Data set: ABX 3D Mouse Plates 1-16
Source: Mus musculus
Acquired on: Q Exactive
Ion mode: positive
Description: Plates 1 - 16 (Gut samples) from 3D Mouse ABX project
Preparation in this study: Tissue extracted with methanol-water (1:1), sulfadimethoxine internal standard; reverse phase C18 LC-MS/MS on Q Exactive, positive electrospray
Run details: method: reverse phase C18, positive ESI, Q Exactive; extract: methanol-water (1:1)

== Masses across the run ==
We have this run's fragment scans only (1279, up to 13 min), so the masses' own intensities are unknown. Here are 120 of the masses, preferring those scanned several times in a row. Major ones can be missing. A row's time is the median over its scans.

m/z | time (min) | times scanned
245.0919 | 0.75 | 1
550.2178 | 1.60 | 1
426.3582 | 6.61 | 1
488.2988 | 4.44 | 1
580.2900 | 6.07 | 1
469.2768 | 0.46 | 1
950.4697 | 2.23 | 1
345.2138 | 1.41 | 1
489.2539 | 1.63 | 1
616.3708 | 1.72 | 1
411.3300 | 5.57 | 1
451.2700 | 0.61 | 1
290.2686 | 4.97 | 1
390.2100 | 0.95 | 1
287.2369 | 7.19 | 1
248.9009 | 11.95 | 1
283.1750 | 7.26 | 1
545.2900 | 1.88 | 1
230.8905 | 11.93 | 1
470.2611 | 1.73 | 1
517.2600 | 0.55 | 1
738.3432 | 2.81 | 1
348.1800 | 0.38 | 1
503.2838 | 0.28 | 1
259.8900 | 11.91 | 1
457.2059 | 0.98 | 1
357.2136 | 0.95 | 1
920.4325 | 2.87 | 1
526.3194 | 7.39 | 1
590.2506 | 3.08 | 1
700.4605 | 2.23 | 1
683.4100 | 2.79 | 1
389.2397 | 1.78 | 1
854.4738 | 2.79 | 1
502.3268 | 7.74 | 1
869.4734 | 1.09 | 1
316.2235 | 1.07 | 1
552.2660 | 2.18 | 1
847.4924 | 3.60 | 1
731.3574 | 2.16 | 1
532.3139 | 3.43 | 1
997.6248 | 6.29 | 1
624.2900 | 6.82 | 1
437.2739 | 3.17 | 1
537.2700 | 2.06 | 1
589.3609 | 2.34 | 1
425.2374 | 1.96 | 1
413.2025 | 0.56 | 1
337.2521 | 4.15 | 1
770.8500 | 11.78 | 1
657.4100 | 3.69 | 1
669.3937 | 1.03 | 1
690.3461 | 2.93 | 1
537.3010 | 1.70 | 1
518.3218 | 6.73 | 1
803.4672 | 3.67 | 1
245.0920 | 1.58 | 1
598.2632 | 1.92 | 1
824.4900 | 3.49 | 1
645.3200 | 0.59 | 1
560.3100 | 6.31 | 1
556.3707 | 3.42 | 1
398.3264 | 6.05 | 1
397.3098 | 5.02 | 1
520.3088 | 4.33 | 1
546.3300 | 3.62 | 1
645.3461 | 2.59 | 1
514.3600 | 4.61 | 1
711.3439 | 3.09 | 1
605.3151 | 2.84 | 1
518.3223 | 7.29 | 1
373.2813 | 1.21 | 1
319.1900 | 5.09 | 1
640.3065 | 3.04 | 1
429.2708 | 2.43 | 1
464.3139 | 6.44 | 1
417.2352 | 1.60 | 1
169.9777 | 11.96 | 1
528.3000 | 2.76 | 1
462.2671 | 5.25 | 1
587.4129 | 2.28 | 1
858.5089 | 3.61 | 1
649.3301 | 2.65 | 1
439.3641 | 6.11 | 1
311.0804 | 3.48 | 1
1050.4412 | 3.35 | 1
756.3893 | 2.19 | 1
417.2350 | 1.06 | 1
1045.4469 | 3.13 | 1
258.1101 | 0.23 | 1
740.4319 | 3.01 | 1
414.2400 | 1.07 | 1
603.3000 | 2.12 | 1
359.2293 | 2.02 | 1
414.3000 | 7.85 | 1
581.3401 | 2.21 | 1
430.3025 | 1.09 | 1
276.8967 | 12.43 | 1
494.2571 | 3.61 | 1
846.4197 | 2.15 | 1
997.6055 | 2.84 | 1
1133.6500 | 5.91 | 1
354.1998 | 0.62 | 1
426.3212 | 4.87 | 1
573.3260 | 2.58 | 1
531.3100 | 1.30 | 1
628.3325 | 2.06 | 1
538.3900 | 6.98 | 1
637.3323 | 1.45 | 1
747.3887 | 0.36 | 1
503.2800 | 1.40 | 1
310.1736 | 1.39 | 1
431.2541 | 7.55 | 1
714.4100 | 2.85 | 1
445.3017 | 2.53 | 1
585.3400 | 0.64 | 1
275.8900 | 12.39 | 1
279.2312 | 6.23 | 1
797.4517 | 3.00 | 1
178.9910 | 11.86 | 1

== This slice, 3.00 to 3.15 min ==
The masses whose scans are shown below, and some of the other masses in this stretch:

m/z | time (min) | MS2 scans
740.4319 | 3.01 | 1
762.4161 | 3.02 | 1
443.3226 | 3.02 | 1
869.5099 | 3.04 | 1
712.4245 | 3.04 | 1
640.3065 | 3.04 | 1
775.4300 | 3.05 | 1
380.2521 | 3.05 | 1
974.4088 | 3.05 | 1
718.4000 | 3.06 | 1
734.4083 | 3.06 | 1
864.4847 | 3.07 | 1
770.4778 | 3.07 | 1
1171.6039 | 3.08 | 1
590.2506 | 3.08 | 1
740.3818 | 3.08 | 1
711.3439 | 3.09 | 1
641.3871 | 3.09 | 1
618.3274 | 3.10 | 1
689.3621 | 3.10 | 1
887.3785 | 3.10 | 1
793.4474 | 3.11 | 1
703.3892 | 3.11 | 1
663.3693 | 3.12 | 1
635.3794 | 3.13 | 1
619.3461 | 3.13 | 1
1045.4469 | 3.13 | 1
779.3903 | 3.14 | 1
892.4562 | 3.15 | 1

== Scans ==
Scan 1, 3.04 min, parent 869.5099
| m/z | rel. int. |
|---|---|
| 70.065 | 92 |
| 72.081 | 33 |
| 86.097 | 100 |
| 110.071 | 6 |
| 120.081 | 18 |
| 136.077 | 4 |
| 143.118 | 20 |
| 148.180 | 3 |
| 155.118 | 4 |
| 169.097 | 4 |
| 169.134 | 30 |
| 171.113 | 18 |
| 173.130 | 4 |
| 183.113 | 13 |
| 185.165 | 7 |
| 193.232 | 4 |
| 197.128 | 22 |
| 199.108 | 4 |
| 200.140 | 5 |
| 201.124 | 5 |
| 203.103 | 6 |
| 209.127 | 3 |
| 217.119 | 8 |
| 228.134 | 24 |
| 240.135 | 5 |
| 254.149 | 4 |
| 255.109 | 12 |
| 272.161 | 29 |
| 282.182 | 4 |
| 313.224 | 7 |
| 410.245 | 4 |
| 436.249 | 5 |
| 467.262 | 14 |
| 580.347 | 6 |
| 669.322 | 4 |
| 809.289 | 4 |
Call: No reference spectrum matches. No confident formula. By mass alone: 171.113 C8H15N2O2+, 169.134 C9H17N2O+, 143.118 C7H15N2O+, 120.081 C8H10N+, 110.071 C5H8N3+, 86.097 C5H12N+, 72.081 C4H10N+, 70.065 C4H8N+. Possible markers: 120.081 (phenylalanine immonium), 86.097 (leucine or isoleucine immonium), 70.065 (proline immonium).

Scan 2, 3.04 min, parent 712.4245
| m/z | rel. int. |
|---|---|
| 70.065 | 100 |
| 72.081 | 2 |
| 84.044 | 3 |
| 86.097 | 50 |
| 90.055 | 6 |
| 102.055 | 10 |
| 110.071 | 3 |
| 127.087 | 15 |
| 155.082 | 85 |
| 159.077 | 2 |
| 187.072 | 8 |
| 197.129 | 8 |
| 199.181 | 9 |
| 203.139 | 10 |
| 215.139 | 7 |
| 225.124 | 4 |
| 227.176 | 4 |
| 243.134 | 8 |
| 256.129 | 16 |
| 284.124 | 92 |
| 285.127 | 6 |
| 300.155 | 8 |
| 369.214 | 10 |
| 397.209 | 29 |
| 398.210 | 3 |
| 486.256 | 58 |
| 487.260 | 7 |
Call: Ion C33H58N7O10+, likely [M+H]+ of C33H57N7O10; structure open. Confidence 0.86.
Assigned peaks: m/z 486.256 C21H36N5O8+; m/z 300.155 C13H22N3O5+; m/z 284.124 C12H18N3O5+; m/z 256.129 C11H18N3O4+; m/z 243.134 C11H19N2O4+; m/z 227.176 C12H23N2O2+; m/z 215.139 C10H19N2O3+; m/z 203.139 C9H19N2O3+; m/z 199.181 C11H23N2O+; m/z 197.129 C10H17N2O2+; m/z 187.072 C7H11N2O4+; m/z 155.082 C7H11N2O2+; m/z 127.087 C6H11N2O+; m/z 102.055 C4H8NO2+; m/z 90.055 C3H8NO2+; m/z 86.097 C5H12N+; m/z 70.065 C4H8N+

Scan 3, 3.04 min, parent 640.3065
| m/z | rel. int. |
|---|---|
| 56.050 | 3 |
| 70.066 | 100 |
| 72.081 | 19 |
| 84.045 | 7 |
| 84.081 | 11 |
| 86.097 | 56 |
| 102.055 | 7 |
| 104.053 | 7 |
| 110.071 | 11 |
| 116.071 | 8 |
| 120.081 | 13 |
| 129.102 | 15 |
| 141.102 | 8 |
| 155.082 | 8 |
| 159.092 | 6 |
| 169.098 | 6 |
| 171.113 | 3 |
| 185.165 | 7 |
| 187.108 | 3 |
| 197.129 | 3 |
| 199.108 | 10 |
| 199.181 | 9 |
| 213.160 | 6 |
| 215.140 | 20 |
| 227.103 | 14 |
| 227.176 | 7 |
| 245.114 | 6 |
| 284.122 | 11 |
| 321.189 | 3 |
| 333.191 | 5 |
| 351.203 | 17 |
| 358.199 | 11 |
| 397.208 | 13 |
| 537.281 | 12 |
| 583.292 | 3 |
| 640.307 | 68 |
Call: Ion C29H43N7NaO8+, likely [M+Na]+ of C29H43N7O8; structure open. Confidence 0.87. Likely class: Polypeptides. Another ion of the same compound would help confirm this.
Assigned peaks: m/z 640.307 C29H43N7NaO8+ (precursor); m/z 284.122 C10H19N3NaO5+; m/z 227.176 C12H23N2O2+; m/z 215.140 C10H19N2O3+; m/z 213.160 C11H21N2O2+; m/z 199.181 C11H23N2O+; m/z 199.108 C9H15N2O3+; m/z 185.165 C10H21N2O+; m/z 169.098 C8H13N2O2+; m/z 159.092 C10H11N2+; m/z 155.082 C7H11N2O2+; m/z 141.102 C7H13N2O+; m/z 120.081 C8H10N+; m/z 116.071 C5H10NO2+; m/z 110.071 C5H8N3+; m/z 102.055 C4H8NO2+; m/z 86.097 C5H12N+; m/z 84.081 C5H10N+; m/z 84.045 C4H6NO+; m/z 72.081 C4H10N+; m/z 70.066 C4H8N+

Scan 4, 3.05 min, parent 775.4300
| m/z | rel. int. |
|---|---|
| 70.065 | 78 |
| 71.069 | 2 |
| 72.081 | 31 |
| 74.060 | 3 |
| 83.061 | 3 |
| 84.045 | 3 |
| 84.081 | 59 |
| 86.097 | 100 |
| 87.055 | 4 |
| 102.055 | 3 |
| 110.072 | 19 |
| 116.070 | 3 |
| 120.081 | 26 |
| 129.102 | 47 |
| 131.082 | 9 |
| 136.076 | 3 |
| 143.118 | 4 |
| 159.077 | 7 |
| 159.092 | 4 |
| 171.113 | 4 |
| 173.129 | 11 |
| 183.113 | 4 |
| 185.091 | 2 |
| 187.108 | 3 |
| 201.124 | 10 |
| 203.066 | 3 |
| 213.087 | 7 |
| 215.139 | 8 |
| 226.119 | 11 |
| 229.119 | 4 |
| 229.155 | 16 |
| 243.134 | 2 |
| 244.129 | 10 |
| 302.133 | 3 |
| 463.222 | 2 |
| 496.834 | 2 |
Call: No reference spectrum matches. No confident formula. By mass alone: 173.129 C8H17N2O2+, 159.077 C6H11N2O3+, 131.082 C5H11N2O2+, 120.081 C8H10N+, 110.072 C5H8N3+, 86.097 C5H12N+, 84.081 C5H10N+, 72.081 C4H10N+, 70.065 C4H8N+. Possible markers: 120.081 (phenylalanine immonium), 110.072 (histidine immonium), 86.097 (leucine or isoleucine immonium).

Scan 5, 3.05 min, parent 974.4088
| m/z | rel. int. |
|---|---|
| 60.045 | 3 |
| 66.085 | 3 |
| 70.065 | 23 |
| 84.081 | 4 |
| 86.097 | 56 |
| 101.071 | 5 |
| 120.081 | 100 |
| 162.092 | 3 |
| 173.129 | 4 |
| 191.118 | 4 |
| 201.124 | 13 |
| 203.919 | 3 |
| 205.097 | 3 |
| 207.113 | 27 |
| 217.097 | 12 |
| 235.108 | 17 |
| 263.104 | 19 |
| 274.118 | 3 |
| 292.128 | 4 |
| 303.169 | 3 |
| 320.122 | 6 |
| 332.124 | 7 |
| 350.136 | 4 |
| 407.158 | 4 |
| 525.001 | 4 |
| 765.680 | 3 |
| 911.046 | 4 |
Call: Ion C43H60N9O17+, likely [M+H]+ of C43H59N9O17; structure open. Confidence 0.72. Likely class: Polypeptides.
Assigned peaks: m/z 332.124 C16H18N3O5+; m/z 320.122 C11H14N9O3+; m/z 292.128 C10H14N9O2+; m/z 235.108 C12H15N2O3+; m/z 217.097 C12H13N2O2+; m/z 207.113 C11H15N2O2+; m/z 201.124 C9H17N2O3+; m/z 191.118 C11H15N2O+; m/z 120.081 C8H10N+; m/z 101.071 C4H9N2O+; m/z 86.097 C5H12N+; m/z 70.065 C4H8N+

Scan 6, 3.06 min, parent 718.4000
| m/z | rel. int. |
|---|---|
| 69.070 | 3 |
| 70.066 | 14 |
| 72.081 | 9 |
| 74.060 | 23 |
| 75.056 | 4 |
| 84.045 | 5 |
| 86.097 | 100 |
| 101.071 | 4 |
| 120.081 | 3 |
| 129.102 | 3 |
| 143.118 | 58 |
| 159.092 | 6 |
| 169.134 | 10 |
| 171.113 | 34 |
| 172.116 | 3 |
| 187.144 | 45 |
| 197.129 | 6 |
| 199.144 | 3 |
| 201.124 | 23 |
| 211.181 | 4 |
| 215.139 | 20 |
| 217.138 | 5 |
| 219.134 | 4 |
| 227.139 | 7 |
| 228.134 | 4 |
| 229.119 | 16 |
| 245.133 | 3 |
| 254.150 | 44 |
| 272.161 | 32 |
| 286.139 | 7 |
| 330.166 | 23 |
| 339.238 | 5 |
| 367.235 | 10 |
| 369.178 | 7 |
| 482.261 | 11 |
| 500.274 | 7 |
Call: Ion formula probably C31H56N7O12+. Confidence 0.58.
Assigned peaks: m/z 369.178 C16H25N4O6+; m/z 330.166 C14H24N3O6+; m/z 286.139 C12H20N3O5+; m/z 272.161 C12H22N3O4+; m/z 254.150 C12H20N3O3+; m/z 229.119 C10H17N2O4+; m/z 227.139 C11H19N2O3+; m/z 219.134 C9H19N2O4+; m/z 215.139 C10H19N2O3+; m/z 211.181 C12H23N2O+; m/z 201.124 C9H17N2O3+; m/z 197.129 C10H17N2O2+; m/z 187.144 C9H19N2O2+; m/z 171.113 C8H15N2O2+; m/z 169.134 C9H17N2O+; m/z 159.092 C10H11N2+; m/z 143.118 C7H15N2O+; m/z 101.071 C4H9N2O+; m/z 86.097 C5H12N+; m/z 84.045 C4H6NO+; m/z 75.056 C2H7N2O+; m/z 74.060 C3H8NO+; m/z 72.081 C4H10N+; m/z 70.066 C4H8N+

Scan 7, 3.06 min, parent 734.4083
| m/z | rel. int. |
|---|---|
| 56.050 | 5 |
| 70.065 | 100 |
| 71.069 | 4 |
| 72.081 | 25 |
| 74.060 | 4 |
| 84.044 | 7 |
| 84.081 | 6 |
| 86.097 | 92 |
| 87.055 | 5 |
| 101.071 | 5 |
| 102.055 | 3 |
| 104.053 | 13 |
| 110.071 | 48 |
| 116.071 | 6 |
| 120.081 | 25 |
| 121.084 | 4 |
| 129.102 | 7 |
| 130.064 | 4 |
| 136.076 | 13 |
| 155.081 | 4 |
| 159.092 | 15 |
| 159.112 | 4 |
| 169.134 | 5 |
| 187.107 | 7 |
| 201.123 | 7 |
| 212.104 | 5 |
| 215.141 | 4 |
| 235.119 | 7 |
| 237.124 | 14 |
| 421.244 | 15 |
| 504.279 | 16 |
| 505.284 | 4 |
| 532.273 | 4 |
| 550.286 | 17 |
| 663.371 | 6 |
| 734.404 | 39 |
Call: Elutes with scan 2, and the two masses fit one molecule, C33H57N7O10, as [M+H]+ there and [M+Na]+ here. That would make the ion C33H57N7NaO10+.
Assigned peaks: m/z 734.404 C33H57N7NaO10+ (precursor); m/z 237.124 C12H17N2O3+; m/z 212.104 C9H14N3O3+; m/z 201.123 C9H17N2O3+; m/z 187.107 C8H15N2O3+; m/z 169.134 C9H17N2O+; m/z 159.112 C7H15N2O2+; m/z 159.092 C10H11N2+; m/z 155.081 C7H11N2O2+; m/z 136.076 C8H10NO+; m/z 120.081 C8H10N+; m/z 116.071 C5H10NO2+; m/z 110.071 C5H8N3+; m/z 101.071 C4H9N2O+; m/z 87.055 C3H7N2O+; m/z 86.097 C5H12N+; m/z 84.081 C5H10N+; m/z 84.044 C4H6NO+; m/z 72.081 C4H10N+; m/z 70.065 C4H8N+; m/z 56.050 C3H6N+

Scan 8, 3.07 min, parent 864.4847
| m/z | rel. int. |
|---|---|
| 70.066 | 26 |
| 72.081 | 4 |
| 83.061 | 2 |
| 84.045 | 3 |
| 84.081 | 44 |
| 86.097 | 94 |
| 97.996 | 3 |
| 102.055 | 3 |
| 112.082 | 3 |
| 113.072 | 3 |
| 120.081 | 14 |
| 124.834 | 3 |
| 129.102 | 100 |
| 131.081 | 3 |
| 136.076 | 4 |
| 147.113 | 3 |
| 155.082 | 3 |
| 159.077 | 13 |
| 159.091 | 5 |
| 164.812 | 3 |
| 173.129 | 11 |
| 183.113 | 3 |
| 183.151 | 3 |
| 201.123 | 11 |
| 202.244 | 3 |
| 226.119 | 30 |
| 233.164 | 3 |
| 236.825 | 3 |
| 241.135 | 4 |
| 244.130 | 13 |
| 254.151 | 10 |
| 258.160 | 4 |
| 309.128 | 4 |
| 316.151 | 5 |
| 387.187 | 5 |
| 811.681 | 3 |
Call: Ion formula probably C40H66N9O12+. Confidence 0.55.
Assigned peaks: m/z 258.160 C15H20N3O+; m/z 254.151 C12H20N3O3+; m/z 244.130 C10H18N3O4+; m/z 226.119 C10H16N3O3+; m/z 201.123 C9H17N2O3+; m/z 173.129 C8H17N2O2+; m/z 159.091 C10H11N2+; m/z 159.077 C6H11N2O3+; m/z 136.076 C8H10NO+; m/z 120.081 C8H10N+; m/z 86.097 C5H12N+; m/z 84.081 C5H10N+; m/z 70.066 C4H8N+

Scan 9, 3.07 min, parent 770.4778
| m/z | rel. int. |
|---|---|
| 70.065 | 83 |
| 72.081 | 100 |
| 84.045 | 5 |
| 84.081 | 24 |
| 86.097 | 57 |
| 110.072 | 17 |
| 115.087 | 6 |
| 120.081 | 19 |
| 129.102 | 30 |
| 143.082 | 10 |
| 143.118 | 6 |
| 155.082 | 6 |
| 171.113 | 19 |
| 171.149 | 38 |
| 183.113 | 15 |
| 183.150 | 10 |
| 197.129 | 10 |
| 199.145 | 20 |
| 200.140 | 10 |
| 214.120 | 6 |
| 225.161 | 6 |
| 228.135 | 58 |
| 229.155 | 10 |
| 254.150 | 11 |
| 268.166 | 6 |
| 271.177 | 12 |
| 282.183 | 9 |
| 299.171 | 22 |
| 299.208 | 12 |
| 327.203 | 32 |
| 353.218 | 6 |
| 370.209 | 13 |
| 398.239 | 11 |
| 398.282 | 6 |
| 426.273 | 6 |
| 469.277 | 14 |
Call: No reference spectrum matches. No confident formula. By mass alone: 171.149 C9H19N2O+, 155.082 C7H11N2O2+, 143.118 C7H15N2O+, 143.082 C6H11N2O2+, 120.081 C8H10N+, 115.087 C5H11N2O+, 86.097 C5H12N+, 84.081 C5H10N+, 84.045 C4H6NO+, 72.081 C4H10N+, 70.065 C4H8N+. Possible markers: 120.081 (phenylalanine immonium), 86.097 (leucine or isoleucine immonium), 84.081 (lysine or pipecolate immonium).

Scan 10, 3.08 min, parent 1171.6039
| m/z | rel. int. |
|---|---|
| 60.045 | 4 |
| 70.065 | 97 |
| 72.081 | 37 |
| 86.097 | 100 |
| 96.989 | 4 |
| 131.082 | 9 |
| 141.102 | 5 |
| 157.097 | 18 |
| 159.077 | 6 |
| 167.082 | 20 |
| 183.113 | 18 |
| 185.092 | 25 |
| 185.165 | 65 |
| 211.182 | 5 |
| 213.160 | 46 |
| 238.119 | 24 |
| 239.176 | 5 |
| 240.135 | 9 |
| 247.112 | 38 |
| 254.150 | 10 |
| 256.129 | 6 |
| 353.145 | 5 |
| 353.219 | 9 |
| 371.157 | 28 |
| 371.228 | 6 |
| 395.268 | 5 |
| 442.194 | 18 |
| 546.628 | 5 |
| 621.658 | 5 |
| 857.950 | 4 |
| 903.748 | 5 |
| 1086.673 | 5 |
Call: Ion C52H87N10O20+, likely [2M+H]+ of C26H43N5O10; structure open. Another ion of the same compound would help confirm this. Confidence 0.80.
Assigned peaks: m/z 256.129 C11H18N3O4+; m/z 254.150 C12H20N3O3+; m/z 240.135 C11H18N3O3+; m/z 239.176 C13H23N2O2+; m/z 238.119 C11H16N3O3+; m/z 213.160 C11H21N2O2+; m/z 185.165 C10H21N2O+; m/z 185.092 C8H13N2O3+; m/z 183.113 C9H15N2O2+; m/z 167.082 C8H11N2O2+; m/z 159.077 C6H11N2O3+; m/z 157.097 C7H13N2O2+; m/z 141.102 C7H13N2O+; m/z 131.082 C5H11N2O2+; m/z 86.097 C5H12N+; m/z 72.081 C4H10N+; m/z 70.065 C4H8N+; m/z 60.045 C2H6NO+

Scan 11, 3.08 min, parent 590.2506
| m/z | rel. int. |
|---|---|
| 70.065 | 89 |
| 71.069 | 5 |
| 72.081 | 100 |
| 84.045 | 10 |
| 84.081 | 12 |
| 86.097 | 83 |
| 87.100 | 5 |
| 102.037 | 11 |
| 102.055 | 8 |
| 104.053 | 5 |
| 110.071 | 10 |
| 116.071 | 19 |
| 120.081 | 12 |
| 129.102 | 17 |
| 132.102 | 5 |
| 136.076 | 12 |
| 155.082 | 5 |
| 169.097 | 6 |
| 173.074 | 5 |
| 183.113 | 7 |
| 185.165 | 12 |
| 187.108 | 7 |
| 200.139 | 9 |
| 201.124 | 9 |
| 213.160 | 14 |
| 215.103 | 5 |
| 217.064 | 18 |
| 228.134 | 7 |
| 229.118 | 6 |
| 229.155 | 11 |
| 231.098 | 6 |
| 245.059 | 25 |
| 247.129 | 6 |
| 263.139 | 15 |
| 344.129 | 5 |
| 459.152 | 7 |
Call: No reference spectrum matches. No confident formula. By mass alone: 169.097 C8H13N2O2+, 136.076 C8H10NO+, 132.102 C6H14NO2+, 120.081 C8H10N+, 116.071 C5H10NO2+, 110.071 C5H8N3+, 102.055 C4H8NO2+, 86.097 C5H12N+, 84.081 C5H10N+, 84.045 C4H6NO+, 72.081 C4H10N+, 70.065 C4H8N+. Possible markers: 86.097 (leucine or isoleucine immonium), 70.065 (proline immonium).

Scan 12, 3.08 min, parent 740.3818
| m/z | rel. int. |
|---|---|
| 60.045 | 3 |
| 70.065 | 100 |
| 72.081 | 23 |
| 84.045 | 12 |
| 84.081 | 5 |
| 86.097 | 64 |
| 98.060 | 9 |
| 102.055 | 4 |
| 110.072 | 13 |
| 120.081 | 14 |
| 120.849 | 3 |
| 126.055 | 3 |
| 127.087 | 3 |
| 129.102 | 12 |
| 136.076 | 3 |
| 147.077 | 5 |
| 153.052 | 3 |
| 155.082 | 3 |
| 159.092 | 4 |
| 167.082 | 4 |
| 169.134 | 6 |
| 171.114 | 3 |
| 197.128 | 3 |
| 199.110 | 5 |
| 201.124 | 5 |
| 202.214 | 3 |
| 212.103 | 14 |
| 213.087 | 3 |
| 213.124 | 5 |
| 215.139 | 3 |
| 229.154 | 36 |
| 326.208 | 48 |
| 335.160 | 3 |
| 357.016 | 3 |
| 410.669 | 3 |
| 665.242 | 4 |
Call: Ion formula probably C33H54N7O12+. Another ion of the same compound would help confirm this. Confidence 0.54.
Assigned peaks: m/z 326.208 C16H28N3O4+; m/z 213.124 C10H17N2O3+; m/z 212.103 C9H14N3O3+; m/z 201.124 C9H17N2O3+; m/z 169.134 C9H17N2O+; m/z 159.092 C10H11N2+; m/z 147.077 C5H11N2O3+; m/z 120.081 C8H10N+; m/z 110.072 C5H8N3+; m/z 98.060 C5H8NO+; m/z 86.097 C5H12N+; m/z 84.081 C5H10N+; m/z 84.045 C4H6NO+; m/z 72.081 C4H10N+; m/z 70.065 C4H8N+

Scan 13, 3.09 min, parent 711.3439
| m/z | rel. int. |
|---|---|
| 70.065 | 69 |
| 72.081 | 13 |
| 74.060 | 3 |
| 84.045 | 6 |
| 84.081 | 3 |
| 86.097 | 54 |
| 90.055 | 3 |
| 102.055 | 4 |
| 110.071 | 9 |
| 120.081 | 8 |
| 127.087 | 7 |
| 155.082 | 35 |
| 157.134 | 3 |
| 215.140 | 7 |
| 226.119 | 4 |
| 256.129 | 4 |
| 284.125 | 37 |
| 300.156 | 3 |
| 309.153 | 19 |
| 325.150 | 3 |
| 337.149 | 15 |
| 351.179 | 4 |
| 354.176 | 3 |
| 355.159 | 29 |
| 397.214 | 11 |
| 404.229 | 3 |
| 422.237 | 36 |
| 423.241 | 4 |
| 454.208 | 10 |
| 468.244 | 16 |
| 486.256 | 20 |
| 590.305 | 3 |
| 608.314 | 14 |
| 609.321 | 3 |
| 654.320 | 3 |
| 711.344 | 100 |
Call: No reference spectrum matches. No confident formula. By mass alone: 155.082 C7H11N2O2+, 127.087 C6H11N2O+, 120.081 C8H10N+, 110.071 C5H8N3+, 102.055 C4H8NO2+, 86.097 C5H12N+, 84.045 C4H6NO+, 72.081 C4H10N+, 70.065 C4H8N+. Possible markers: 86.097 (leucine or isoleucine immonium), 70.065 (proline immonium).

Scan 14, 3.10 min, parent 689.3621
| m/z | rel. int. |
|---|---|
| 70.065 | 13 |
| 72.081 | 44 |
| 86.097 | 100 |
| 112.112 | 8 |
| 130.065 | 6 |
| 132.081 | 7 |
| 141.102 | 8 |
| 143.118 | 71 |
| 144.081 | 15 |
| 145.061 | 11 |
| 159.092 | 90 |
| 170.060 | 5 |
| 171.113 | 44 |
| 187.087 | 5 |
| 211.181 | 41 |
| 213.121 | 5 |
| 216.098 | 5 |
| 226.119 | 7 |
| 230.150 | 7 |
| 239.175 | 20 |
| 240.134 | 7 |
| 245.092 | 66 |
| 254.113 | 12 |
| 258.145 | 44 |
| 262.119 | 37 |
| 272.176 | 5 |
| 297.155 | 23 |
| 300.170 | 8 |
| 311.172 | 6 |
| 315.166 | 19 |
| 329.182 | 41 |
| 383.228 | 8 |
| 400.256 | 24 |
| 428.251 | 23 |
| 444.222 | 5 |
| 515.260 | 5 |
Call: Ion formula probably C32H49N8O9+. Confidence 0.59.
Assigned peaks: m/z 515.260 C25H35N6O6+; m/z 428.251 C19H34N5O6+; m/z 300.170 C17H22N3O2+; m/z 272.176 C16H22N3O+; m/z 262.119 C13H16N3O3+; m/z 258.145 C11H20N3O4+; m/z 254.113 C11H16N3O4+; m/z 245.092 C13H13N2O3+; m/z 240.134 C11H18N3O3+; m/z 239.175 C13H23N2O2+; m/z 230.150 C10H20N3O3+; m/z 226.119 C10H16N3O3+; m/z 216.098 C8H14N3O4+; m/z 211.181 C12H23N2O+; m/z 187.087 C11H11N2O+; m/z 171.113 C8H15N2O2+; m/z 170.060 C11H8NO+; m/z 159.092 C10H11N2+; m/z 145.061 C5H9N2O3+; m/z 144.081 C10H10N+; m/z 143.118 C7H15N2O+; m/z 141.102 C7H13N2O+; m/z 132.081 C9H10N+; m/z 130.065 C9H8N+; m/z 112.112 C7H14N+; m/z 86.097 C5H12N+; m/z 72.081 C4H10N+; m/z 70.065 C4H8N+

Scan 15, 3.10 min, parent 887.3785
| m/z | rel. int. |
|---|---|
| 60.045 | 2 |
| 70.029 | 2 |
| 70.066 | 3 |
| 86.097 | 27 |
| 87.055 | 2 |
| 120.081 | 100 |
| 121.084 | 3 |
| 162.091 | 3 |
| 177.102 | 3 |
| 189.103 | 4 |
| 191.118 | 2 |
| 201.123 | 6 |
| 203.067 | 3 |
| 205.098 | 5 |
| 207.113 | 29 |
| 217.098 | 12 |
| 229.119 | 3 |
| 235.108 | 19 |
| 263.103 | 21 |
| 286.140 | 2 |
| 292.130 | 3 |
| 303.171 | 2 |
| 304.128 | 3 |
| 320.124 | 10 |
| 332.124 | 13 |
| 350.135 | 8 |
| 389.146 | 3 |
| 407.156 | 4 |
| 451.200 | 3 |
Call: Ion formula probably C40H55N8O15+. Confidence 0.89.
Assigned peaks: m/z 332.124 C16H18N3O5+; m/z 320.124 C15H18N3O5+; m/z 263.103 C13H15N2O4+; m/z 235.108 C12H15N2O3+; m/z 217.098 C12H13N2O2+; m/z 207.113 C11H15N2O2+; m/z 205.098 C11H13N2O2+; m/z 201.123 C9H17N2O3+; m/z 120.081 C8H10N+; m/z 86.097 C5H12N+

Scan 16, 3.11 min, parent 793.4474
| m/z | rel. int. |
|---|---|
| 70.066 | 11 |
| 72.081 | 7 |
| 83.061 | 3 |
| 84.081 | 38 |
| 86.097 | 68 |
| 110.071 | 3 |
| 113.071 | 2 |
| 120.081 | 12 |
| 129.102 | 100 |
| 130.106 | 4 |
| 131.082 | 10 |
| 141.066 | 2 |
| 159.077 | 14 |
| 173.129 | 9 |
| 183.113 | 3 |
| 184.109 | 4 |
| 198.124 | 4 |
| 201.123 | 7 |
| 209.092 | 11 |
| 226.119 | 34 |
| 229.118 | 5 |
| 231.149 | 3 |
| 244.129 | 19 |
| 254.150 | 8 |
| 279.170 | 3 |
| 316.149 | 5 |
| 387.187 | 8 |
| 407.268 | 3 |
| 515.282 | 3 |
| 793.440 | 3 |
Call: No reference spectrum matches. No confident formula. By mass alone: 173.129 C8H17N2O2+, 159.077 C6H11N2O3+, 131.082 C5H11N2O2+, 120.081 C8H10N+, 86.097 C5H12N+, 84.081 C5H10N+, 72.081 C4H10N+, 70.066 C4H8N+. Possible markers: 86.097 (leucine or isoleucine immonium), 84.081 (lysine or pipecolate immonium).

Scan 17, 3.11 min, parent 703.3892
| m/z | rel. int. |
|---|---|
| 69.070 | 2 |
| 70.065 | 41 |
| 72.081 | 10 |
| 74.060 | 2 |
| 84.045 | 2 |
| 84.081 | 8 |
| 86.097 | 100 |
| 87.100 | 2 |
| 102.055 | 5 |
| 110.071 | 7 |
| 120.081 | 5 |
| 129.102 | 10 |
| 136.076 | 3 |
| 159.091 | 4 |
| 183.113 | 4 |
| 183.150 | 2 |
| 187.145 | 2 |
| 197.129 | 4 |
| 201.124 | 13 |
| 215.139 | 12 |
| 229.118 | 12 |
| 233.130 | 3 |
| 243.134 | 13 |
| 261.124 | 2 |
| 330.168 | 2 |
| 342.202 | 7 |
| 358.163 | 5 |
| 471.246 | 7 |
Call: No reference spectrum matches. No confident formula. By mass alone: 110.071 C5H8N3+, 86.097 C5H12N+, 84.081 C5H10N+, 72.081 C4H10N+, 70.065 C4H8N+. Possible markers: 86.097 (leucine or isoleucine immonium), 70.065 (proline immonium).

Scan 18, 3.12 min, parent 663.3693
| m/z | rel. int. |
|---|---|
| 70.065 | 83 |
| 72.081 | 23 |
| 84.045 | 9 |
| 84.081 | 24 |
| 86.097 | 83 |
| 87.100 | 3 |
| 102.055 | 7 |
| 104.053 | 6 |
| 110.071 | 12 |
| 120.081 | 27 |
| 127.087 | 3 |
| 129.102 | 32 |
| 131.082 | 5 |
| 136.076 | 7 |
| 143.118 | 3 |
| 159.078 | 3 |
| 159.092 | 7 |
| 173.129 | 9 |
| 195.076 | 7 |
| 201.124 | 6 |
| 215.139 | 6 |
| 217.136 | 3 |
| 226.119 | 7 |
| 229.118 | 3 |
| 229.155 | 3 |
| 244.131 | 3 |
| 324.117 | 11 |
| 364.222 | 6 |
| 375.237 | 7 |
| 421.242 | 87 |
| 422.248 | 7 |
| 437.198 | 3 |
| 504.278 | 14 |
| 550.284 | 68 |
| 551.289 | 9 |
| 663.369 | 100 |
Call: Ion C30H52N6NaO9+, likely [M+Na]+ of C30H52N6O9; structure open. Another ion of the same compound would help confirm this. Confidence 0.84.
Assigned peaks: m/z 663.369 C30H52N6NaO9+ (precursor); m/z 550.284 C24H41N5NaO8+; m/z 364.222 C17H31N3NaO4+; m/z 324.117 C12H19N3NaO6+; m/z 226.119 C10H16N3O3+; m/z 215.139 C10H19N2O3+; m/z 201.124 C9H17N2O3+; m/z 173.129 C8H17N2O2+; m/z 159.092 C10H11N2+; m/z 136.076 C8H10NO+; m/z 131.082 C5H11N2O2+; m/z 120.081 C8H10N+; m/z 110.071 C5H8N3+; m/z 102.055 C4H8NO2+; m/z 86.097 C5H12N+; m/z 84.081 C5H10N+; m/z 84.045 C4H6NO+; m/z 72.081 C4H10N+; m/z 70.065 C4H8N+

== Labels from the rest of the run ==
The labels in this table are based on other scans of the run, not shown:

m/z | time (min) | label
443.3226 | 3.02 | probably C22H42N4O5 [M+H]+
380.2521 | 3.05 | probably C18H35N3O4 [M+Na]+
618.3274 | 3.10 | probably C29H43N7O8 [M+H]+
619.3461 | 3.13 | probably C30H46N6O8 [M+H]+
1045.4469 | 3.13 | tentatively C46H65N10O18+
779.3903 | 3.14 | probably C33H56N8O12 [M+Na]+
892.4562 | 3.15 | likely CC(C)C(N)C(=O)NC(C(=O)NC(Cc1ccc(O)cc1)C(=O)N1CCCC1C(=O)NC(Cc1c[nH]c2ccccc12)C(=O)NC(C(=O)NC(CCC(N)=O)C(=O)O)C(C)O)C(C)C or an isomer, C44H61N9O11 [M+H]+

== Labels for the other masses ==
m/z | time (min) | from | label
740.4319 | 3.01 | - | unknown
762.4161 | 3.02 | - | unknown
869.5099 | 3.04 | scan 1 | unknown
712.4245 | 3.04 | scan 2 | probably C33H57N7O10 [M+H]+
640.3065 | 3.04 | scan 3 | probably C29H43N7O8 [M+Na]+
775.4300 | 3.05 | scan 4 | unknown
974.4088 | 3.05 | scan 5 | probably C43H59N9O17 [M+H]+
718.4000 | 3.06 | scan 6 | tentatively C31H56N7O12+
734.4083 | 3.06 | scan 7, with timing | probably [M+Na]+ of the molecule that gives 712.4245 (C33H57N7O10)
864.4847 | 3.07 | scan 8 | tentatively C40H66N9O12+
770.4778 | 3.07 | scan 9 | unknown
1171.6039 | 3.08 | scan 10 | probably C26H43N5O10 [2M+H]+
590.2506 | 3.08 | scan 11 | unknown
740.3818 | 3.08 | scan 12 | tentatively C33H54N7O12+
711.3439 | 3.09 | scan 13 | unknown
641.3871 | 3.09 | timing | probably [M+H]+ of the molecule that gives 663.3693 (C30H52N6O9)
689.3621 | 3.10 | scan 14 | tentatively C32H49N8O9+
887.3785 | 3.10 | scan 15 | tentatively C40H55N8O15+
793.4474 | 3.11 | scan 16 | unknown
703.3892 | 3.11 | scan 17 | unknown
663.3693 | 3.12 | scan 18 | probably C30H52N6O9 [M+Na]+
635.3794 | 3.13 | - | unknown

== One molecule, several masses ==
- At 3.04 min, 2 masses probably come from one molecule, C33H57N7O10: 712.4245 [M+H]+ and 734.4083 [M+Na]+.
- At 3.12 min, 2 masses probably come from one molecule, C30H52N6O9: 663.3693 [M+Na]+ and 641.3871 [M+H]+.